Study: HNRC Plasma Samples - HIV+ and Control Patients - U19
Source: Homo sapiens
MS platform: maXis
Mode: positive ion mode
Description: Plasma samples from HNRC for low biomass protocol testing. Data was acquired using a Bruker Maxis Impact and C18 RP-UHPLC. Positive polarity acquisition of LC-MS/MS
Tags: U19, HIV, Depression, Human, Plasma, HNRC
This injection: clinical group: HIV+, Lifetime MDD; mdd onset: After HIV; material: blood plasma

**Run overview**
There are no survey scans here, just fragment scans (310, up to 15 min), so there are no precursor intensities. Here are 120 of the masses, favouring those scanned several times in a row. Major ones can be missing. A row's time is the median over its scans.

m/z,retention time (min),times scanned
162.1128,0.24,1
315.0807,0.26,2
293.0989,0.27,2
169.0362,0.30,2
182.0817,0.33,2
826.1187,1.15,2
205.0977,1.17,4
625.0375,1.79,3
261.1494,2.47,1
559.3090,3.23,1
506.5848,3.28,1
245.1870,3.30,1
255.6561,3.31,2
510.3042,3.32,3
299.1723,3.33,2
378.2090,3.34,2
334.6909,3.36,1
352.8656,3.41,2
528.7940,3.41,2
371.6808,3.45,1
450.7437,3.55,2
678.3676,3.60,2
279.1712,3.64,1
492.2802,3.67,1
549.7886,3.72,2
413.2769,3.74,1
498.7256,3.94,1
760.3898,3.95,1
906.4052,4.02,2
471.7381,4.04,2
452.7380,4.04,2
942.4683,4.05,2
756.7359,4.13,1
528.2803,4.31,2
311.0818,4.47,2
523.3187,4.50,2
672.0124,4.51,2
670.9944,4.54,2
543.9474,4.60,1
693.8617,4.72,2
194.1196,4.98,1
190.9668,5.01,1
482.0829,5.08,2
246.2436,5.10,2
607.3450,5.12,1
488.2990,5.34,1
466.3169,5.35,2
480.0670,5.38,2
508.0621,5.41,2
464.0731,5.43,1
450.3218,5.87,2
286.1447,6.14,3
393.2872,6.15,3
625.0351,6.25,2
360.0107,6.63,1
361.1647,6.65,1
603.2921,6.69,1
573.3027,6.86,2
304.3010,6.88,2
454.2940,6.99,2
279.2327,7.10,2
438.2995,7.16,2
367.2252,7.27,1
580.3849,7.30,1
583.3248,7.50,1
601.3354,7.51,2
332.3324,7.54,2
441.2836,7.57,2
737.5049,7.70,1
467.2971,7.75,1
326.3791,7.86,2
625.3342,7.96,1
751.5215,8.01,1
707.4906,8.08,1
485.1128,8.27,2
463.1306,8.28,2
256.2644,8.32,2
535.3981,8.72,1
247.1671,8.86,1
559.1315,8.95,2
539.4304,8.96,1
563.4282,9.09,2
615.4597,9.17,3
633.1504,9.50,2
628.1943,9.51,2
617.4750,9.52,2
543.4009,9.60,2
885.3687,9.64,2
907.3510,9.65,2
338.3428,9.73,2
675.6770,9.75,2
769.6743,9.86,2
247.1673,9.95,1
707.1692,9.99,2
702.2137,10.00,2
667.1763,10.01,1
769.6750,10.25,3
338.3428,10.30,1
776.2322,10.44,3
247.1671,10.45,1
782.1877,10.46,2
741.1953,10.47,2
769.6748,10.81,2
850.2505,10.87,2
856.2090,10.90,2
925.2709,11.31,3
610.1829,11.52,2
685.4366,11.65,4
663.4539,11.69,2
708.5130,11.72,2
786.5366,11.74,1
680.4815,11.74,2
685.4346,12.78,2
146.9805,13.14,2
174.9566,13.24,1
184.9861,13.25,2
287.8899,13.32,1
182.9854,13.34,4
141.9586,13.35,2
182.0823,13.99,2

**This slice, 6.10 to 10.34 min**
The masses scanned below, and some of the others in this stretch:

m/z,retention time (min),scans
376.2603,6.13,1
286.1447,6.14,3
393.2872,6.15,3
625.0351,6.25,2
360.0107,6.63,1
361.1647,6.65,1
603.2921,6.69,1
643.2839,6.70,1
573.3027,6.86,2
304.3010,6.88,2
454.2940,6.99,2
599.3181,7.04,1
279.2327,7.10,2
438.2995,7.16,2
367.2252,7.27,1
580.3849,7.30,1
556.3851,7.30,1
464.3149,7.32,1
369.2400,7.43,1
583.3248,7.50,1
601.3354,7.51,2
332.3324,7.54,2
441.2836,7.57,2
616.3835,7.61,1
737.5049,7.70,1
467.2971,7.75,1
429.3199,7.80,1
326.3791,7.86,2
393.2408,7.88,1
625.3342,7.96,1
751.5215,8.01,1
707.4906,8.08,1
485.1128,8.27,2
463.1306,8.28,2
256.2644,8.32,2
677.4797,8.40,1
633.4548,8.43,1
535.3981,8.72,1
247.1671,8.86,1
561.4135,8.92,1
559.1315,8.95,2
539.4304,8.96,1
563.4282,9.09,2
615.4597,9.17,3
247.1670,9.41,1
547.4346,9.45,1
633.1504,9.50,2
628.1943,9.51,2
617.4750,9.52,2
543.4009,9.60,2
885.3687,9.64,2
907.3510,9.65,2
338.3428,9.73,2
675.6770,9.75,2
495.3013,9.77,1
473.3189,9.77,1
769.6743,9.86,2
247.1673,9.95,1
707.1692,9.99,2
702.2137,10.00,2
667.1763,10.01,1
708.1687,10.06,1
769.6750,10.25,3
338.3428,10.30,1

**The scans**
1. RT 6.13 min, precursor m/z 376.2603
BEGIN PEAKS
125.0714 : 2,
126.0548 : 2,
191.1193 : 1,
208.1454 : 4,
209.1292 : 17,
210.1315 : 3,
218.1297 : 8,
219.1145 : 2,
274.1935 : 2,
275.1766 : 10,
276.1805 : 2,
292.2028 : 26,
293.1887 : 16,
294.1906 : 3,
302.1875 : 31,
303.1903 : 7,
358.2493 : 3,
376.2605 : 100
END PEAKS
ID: Likely CC(C)(C)C(=O)Nc1cc(NC(=O)C(C)(C)C)cc(NC(=O)C(C)(C)C)c1 (C21H33N3O3, [M+H]+). Likely class: Benzene and substituted derivatives.
Peak assignments:
m/z 376.2605 C21H34N3O3+ (precursor)
m/z 358.2493 C21H32N3O2+
m/z 292.2028 C16H26N3O2+ (piece *Nc1cc(NC(=O)C(C)(C)C)cc(NC(=O)C(C)(C)C)c1)
m/z 218.1297 C14H18O2+•
m/z 209.1292 C11H17N2O2+
m/z 208.1454 C13H20O2+•
m/z 126.0548 C6H8NO2+
m/z 125.0714 C6H9N2O+
Chance of each structure for C21H33N3O3 [M+H]+:
0.71 CC(C)(C)C(=O)Nc1cc(NC(=O)C(C)(C)C)cc(NC(=O)C(C)(C)C)c1
0.29 not listed

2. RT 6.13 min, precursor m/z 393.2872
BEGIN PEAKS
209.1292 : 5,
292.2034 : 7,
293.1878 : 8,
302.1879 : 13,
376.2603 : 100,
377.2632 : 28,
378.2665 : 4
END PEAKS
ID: Appears at about the same time as scan 1, and together they fit one molecule, C21H33N3O3, as [M+H]+ there and [M+NH4]+ here. [M+NH4]+ of C21H33N3O3; best candidate, uncertain: CC(C)(C)C(=O)Nc1cc(NC(=O)C(C)(C)C)cc(NC(=O)C(C)(C)C)c1. Likely class: Benzene and substituted derivatives.
Peak assignments:
m/z 376.2603 C21H34N3O3+
m/z 302.1879 C19H26O3+•
m/z 209.1292 C11H17N2O2+
Chance of each structure for C21H33N3O3 [M+NH4]+:
0.67 CC(C)(C)C(=O)Nc1cc(NC(=O)C(C)(C)C)cc(NC(=O)C(C)(C)C)c1
0.05 N-[3,5-bis(2-methylbutanoylamino)phenyl]-2-methylbutanamide, CCC(C)C(=O)Nc1cc(NC(=O)C(C)CC)cc(NC(=O)C(C)CC)c1
0.28 not listed

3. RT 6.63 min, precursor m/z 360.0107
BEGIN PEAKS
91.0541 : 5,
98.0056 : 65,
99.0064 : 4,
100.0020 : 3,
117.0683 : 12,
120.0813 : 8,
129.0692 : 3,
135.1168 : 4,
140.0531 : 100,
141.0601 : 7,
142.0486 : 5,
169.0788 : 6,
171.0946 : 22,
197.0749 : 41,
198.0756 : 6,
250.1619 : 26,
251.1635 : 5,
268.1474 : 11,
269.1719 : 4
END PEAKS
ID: Small ions: 120.0813 C8H10N+, 91.0541 C7H7+. No confident formula. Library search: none.

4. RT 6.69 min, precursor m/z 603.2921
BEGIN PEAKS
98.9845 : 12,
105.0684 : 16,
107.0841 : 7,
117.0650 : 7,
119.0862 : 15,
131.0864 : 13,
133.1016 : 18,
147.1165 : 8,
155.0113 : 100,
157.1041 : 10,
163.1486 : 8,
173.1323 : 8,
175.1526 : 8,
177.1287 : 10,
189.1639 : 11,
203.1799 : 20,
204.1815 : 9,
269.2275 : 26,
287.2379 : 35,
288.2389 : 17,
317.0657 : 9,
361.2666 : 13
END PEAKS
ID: Tentative composition C29H48O11P+.
Peak assignments:
m/z 317.0657 C16H13O7+
m/z 287.2379 C20H31O+
m/z 203.1799 C15H23+
m/z 189.1639 C14H21+
m/z 173.1323 C13H17+
m/z 163.1486 C12H19+
m/z 155.0113 C3H8O5P+
m/z 147.1165 C11H15+
m/z 133.1016 C10H13+
m/z 131.0864 C10H11+
m/z 119.0862 C9H11+
m/z 98.9845 H4O4P+

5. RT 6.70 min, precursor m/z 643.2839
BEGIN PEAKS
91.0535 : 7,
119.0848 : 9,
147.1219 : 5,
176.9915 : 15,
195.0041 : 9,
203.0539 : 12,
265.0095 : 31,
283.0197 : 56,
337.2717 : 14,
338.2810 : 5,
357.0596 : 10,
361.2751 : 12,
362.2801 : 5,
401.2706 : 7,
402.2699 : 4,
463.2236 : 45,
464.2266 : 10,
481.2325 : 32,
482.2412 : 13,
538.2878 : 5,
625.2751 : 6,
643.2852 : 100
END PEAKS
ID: A weak lead: LPI 20:4, C29H49O12P, [M+Na]+.
Peak assignments:
m/z 643.2852 C29H49NaO12P+ (precursor)
m/z 625.2751 C29H47NaO11P+
m/z 481.2325 C23H39NaO7P+
m/z 463.2236 C23H37NaO6P+
m/z 361.2751 C23H37O3+
m/z 337.2717 C19H38NaO3+
m/z 283.0197 C6H13NaO9P+
m/z 176.9915 C3H7NaO5P+
m/z 119.0848 C9H11+
m/z 91.0535 C7H7+

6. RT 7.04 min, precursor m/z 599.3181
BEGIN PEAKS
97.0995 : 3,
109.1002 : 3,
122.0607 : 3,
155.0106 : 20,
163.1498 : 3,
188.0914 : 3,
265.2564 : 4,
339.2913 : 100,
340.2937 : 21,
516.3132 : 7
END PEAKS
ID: Tentative composition C27H52O12P+. This scan alone may not settle the call.

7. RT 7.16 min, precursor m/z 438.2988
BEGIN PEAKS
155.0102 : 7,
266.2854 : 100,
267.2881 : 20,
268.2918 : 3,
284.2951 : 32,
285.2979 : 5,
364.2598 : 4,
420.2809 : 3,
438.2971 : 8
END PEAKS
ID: The ion is C21H45NO6P+.

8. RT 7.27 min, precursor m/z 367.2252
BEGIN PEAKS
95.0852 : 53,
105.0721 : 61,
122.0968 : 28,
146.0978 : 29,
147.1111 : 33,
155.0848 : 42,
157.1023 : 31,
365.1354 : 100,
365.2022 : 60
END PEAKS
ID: Tentative composition C22H32NaO3+. Some main peaks are unassigned, so the spectrum may be mixed.

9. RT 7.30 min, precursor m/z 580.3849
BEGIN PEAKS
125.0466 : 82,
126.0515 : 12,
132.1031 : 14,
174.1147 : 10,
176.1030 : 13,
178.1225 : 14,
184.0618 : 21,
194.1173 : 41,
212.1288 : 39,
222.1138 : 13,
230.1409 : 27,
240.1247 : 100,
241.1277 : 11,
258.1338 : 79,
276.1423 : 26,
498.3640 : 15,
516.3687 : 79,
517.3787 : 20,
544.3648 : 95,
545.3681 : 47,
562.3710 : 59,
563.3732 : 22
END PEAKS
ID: Tentative composition C32H54NO8+.
Peak assignments:
m/z 544.3648 C32H50NO6+
m/z 516.3687 C31H50NO5+
m/z 258.1338 C12H20NO5+
m/z 212.1288 C11H18NO3+
m/z 194.1173 C11H16NO2+
m/z 178.1225 C11H16NO+
m/z 125.0466 C6H7NO2+•

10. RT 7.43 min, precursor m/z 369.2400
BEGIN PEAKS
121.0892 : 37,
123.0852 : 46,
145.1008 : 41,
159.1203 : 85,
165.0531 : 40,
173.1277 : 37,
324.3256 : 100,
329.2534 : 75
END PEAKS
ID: Tentative composition C22H34NaO3+. This scan alone may not settle the call. Some main peaks are unassigned, so the spectrum may be mixed.

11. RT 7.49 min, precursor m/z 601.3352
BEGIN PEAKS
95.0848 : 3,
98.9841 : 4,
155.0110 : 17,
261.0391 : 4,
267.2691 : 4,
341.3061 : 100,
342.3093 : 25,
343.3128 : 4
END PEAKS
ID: Probably LPI 18:0, C27H53O12P, as [M+H]+.
Peak assignments:
m/z 341.3061 C21H41O3+
m/z 155.0110 C3H8O5P+
m/z 98.9841 H4O4P+

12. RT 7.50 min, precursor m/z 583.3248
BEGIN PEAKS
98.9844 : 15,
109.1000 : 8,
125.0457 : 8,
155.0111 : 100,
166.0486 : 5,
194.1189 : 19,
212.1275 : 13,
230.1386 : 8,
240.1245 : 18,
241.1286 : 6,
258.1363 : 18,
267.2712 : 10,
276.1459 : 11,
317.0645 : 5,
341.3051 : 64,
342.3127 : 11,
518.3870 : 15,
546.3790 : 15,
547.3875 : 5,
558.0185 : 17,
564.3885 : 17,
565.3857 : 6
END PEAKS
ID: A weak lead: LPI 18:0, C27H53O12P, [M+H-H2O]+.
Peak assignments:
m/z 341.3051 C21H41O3+
m/z 155.0111 C3H8O5P+
m/z 98.9844 H4O4P+

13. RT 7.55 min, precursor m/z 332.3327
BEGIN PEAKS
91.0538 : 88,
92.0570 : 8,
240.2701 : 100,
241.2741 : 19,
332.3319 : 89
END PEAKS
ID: Tentative composition C23H42N+. This scan alone may not settle the call.

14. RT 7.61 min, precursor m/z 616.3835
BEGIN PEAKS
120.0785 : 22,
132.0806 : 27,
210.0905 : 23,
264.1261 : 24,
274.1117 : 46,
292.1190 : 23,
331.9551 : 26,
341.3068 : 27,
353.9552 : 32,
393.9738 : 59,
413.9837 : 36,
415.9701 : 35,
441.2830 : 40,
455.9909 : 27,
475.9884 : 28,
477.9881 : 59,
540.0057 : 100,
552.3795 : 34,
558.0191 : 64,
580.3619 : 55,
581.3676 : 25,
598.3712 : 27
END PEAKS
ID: Precursor loses H2O to 598.3712, 2 H2O to 580.3619. Small ions: 132.0806 C9H10N+. No confident formula. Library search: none.

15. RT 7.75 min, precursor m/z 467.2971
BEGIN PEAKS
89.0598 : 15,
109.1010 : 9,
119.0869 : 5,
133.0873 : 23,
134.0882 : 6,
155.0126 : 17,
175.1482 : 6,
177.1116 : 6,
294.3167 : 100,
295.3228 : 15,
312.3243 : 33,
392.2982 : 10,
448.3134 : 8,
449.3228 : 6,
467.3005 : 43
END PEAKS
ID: Small ions: 109.1010 C8H13+, 89.0598 C4H9O2+. No confident formula. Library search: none.

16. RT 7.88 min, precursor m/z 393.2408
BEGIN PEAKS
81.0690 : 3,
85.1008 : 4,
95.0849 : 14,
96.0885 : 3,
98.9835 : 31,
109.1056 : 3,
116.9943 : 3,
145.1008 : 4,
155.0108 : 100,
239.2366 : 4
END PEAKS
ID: The ion is C19H38O6P+. Likely class: Glycerophospholipids.
Peak assignments:
m/z 155.0108 C3H8O5P+
m/z 98.9835 H4O4P+
m/z 95.0849 C7H11+
m/z 85.1008 C6H13+

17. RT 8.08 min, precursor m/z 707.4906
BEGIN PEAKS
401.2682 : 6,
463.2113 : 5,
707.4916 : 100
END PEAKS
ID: Tentative composition C35H72NaO12+. Another ion of the same compound would help confirm this.

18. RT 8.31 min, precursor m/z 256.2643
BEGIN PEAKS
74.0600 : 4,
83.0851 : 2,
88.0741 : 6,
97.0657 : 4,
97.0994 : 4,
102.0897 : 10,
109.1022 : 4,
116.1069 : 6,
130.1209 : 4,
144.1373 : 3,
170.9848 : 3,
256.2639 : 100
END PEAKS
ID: The ion is C16H34NO+. This scan alone may not settle the call.

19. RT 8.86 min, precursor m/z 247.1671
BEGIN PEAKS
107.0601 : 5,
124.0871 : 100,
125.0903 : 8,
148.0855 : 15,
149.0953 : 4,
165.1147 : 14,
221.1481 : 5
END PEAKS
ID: Tentative composition C12H19N6+.
Peak assignments:
m/z 124.0871 C6H10N3+
m/z 107.0601 C6H7N2+

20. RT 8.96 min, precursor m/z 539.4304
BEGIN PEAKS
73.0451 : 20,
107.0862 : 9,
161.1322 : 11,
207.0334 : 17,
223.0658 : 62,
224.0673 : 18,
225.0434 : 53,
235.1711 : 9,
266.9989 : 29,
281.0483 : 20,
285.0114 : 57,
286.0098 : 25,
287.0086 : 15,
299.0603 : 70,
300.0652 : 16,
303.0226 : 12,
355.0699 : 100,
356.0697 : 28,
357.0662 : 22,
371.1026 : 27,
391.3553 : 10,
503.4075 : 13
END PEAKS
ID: Precursor loses 2 H2O to 503.4075. Small ions: 161.1322 C12H17+, 107.0862 C8H11+. No confident formula. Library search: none.

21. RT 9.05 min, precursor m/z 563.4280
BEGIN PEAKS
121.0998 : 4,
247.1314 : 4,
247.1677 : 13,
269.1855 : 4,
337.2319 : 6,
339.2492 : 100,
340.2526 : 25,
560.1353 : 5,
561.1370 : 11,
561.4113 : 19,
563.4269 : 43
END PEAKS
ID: Tentative composition C32H60NaO6+.
Peak assignments:
m/z 563.4269 C32H60NaO6+ (precursor)
m/z 339.2492 C18H36NaO4+
m/z 247.1677 C14H24NaO2+

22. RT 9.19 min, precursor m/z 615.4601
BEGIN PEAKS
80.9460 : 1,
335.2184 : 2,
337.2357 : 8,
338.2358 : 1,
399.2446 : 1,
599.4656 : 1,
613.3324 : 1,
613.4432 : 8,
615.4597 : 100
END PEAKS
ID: Ion C36H64NaO6+, likely [M+Na]+ of C36H64O6; structure open.

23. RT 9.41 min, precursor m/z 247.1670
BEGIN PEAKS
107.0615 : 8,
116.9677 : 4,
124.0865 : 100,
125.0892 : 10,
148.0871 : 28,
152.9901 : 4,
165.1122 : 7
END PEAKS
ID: The ion at 124.0865 would be the monomer if this is a proton-bound dimer. Small ions: 165.1122 C7H17O4+, 148.0871 C8H10N3+, 124.0865 C6H10N3+. Formula candidates: C12H19N6+ 0.16. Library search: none.

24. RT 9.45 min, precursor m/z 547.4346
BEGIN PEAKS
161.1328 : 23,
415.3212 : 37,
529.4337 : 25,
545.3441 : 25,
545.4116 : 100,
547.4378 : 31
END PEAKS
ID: Tentative composition C34H59O5+. This scan alone may not settle the call. Some main peaks are unassigned, so the spectrum may be mixed.

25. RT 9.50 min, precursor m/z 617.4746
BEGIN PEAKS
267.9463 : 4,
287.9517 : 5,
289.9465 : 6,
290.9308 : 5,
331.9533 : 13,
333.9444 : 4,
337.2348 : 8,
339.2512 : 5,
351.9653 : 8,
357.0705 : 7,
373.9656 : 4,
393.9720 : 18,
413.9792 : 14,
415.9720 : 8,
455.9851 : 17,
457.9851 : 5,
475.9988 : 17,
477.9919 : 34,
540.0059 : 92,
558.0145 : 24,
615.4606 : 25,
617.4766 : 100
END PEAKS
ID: Tentative composition C36H66NaO6+. This scan alone may not settle the call. Some main peaks are unassigned, so the spectrum may be mixed.

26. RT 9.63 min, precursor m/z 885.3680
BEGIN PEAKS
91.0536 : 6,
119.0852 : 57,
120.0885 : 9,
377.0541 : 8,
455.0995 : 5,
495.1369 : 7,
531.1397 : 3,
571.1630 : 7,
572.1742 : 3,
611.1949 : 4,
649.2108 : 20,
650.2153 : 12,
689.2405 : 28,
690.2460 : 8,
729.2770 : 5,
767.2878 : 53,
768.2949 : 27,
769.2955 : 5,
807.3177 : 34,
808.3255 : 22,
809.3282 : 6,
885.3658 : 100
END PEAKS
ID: [M+H]+ of C53H58O8P2; best candidate, uncertain: CC(C)(c1ccccc1)c1ccc(OP2(=O)OCC3(CO2)COP(=O)(Oc2ccc(C(C)(C)c4ccccc4)cc2C(C)(C)c2ccccc2)OC3)c(C(C)(C)c2ccccc2)c1.
Peak assignments:
m/z 885.3658 C53H59O8P2+ (precursor)
m/z 808.3255 C47H54O8P2+•
m/z 807.3177 C47H53O8P2+
m/z 768.2949 C44H50O8P2+•
m/z 767.2878 C44H49O8P2+
m/z 689.2405 C38H43O8P2+
m/z 650.2153 C42H36O3P2+•
m/z 649.2108 C35H39O8P2+
m/z 611.1949 C32H37O8P2+
m/z 571.1630 C29H33O8P2+
m/z 377.0541 C14H19O8P2+
m/z 119.0852 C9H11+
m/z 91.0536 C7H7+
Chance of each structure for C53H58O8P2 [M+H]+:
0.55 CC(C)(c1ccccc1)c1ccc(OP2(=O)OCC3(CO2)COP(=O)(Oc2ccc(C(C)(C)c4ccccc4)cc2C(C)(C)c2ccccc2)OC3)c(C(C)(C)c2ccccc2)c1
0.45 not listed

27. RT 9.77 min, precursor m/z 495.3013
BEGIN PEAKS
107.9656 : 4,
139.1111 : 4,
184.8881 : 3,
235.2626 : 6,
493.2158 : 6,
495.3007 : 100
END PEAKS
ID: The ion is C29H45NaO3P+. Another ion of the same compound would help confirm this.

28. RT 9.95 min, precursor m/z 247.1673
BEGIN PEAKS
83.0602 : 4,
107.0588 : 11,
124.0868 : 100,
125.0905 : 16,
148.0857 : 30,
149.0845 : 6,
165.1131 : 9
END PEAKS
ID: Tentative composition C12H19N6+. The call may need more than this one scan.
Peak assignments:
m/z 165.1131 C8H13N4+
m/z 124.0868 C6H10N3+
m/z 83.0602 C4H7N2+

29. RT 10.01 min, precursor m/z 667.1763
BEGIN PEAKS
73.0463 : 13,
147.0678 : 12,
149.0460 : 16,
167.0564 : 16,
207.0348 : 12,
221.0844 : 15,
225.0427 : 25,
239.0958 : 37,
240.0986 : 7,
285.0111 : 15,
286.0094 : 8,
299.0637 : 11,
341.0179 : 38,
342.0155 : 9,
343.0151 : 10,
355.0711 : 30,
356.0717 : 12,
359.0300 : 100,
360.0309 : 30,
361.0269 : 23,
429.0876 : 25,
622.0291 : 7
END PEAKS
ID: Reads as siloxane background ion.

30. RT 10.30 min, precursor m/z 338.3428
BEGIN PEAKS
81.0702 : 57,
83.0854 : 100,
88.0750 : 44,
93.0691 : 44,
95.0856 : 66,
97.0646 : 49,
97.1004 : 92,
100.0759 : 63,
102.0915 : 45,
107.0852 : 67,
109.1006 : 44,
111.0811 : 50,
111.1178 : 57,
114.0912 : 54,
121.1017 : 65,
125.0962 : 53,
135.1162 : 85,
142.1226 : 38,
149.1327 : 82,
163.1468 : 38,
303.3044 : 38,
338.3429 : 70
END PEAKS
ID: Ion C22H44NO+, likely [M+H]+ of C22H43NO; structure open. Likely class: Fatty Acyls.
Peak assignments:
m/z 338.3429 C22H44NO+ (precursor)
m/z 303.3044 C22H39+
m/z 149.1327 C11H17+
m/z 142.1226 C8H16NO+
m/z 135.1162 C10H15+
m/z 125.0962 C8H13O+
m/z 121.1017 C9H13+
m/z 114.0912 C6H12NO+
m/z 111.1178 C8H15+
m/z 111.0811 C7H11O+
m/z 109.1006 C8H13+
m/z 107.0852 C8H11+
m/z 102.0915 C5H12NO+
m/z 100.0759 C5H10NO+
m/z 97.1004 C7H13+
m/z 97.0646 C6H9O+
m/z 95.0856 C7H11+
m/z 93.0691 C7H9+
m/z 88.0750 C4H10NO+
m/z 83.0854 C6H11+
m/z 81.0702 C6H9+

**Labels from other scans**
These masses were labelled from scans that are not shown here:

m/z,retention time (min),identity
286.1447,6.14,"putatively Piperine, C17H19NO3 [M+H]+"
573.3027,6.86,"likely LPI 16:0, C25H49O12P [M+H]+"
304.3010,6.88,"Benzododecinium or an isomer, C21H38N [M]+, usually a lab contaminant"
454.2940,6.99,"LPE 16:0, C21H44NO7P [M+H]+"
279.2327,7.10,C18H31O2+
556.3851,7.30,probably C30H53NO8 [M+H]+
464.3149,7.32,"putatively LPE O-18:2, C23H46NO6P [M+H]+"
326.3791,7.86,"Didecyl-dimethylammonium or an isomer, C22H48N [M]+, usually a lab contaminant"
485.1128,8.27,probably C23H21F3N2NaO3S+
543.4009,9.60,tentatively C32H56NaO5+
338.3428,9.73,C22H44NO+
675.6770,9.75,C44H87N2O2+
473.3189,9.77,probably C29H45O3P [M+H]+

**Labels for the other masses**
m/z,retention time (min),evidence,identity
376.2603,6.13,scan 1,"likely CC(C)(C)C(=O)Nc1cc(NC(=O)C(C)(C)C)cc(NC(=O)C(C)(C)C)c1, C21H33N3O3 [M+H]+, usually a lab contaminant"
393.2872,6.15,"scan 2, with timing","probably [M+NH4]+ of the molecule that gives 376.2603 (C21H33N3O3), usually a lab contaminant"
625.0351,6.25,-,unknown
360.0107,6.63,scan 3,unknown
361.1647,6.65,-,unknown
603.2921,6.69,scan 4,tentatively C29H48O11P+
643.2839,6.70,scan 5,"tentatively LPI 20:4, C29H49O12P [M+Na]+"
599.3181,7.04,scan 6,tentatively C27H52O12P+
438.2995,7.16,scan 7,probably C21H45NO6P+
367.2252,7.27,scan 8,tentatively C22H32NaO3+ (the spectrum may be mixed)
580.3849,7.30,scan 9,tentatively C32H54NO8+
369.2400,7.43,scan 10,tentatively C22H34NaO3+ (the spectrum may be mixed)
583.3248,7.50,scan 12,"tentatively LPI 18:0, C27H53O12P [M+H-H2O]+"
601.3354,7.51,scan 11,"likely LPI 18:0, C27H53O12P [M+H]+"
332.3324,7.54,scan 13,tentatively C23H42N+
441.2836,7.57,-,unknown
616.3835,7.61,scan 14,unknown
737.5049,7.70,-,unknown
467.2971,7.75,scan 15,unknown
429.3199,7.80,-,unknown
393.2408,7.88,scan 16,C19H38O6P+
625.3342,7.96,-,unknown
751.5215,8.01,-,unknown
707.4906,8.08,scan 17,tentatively C35H72NaO12+
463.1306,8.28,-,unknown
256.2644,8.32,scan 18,probably C16H34NO+
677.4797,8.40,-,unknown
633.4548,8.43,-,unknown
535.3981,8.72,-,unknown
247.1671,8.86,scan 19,tentatively C12H19N6+
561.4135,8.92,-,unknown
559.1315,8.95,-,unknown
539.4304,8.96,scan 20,unknown
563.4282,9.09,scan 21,tentatively C32H60NaO6+
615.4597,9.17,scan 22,probably C36H64O6 [M+Na]+
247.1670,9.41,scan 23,unknown
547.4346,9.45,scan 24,tentatively C34H59O5+ (the spectrum may be mixed)
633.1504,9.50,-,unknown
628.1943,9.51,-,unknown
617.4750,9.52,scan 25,tentatively C36H66NaO6+ (the spectrum may be mixed)
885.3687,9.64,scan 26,"tentatively CC(C)(c1ccccc1)c1ccc(OP2(=O)OCC3(CO2)COP(=O)(Oc2ccc(C(C)(C)c4ccccc4)cc2C(C)(C)c2ccccc2)OC3)c(C(C)(C)c2ccccc2)c1, C53H58O8P2 [M+H]+, usually a lab contaminant"
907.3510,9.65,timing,"probably [M+Na]+ of the molecule that gives 885.3687 (C53H58O8P2), usually a lab contaminant"
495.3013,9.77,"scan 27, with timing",probably [M+Na]+ of the molecule that gives 473.3189 (C29H45O3P)
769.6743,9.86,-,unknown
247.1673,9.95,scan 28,tentatively C12H19N6+
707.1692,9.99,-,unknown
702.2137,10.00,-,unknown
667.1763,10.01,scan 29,probably a siloxane background ion
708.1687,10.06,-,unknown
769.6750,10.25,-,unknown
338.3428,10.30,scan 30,probably C22H43NO [M+H]+

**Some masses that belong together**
- At 6.13 min, 2 masses probably come from one molecule, likely CC(C)(C)C(=O)Nc1cc(NC(=O)C(C)(C)C)cc(NC(=O)C(C)(C)C)c1 (C21H33N3O3), usually a lab contaminant: 376.2603 [M+H]+ and 393.2872 [M+NH4]+.
- At 9.64 min, 2 masses probably come from one molecule, tentatively CC(C)(c1ccccc1)c1ccc(OP2(=O)OCC3(CO2)COP(=O)(Oc2ccc(C(C)(C)c4ccccc4)cc2C(C)(C)c2ccccc2)OC3)c(C(C)(C)c2ccccc2)c1 (C53H58O8P2), usually a lab contaminant: 885.3687 [M+H]+ and 907.3510 [M+Na]+.
- At 9.77 min, 2 masses probably come from one molecule, C29H45O3P: 473.3189 [M+H]+ and 495.3013 [M+Na]+.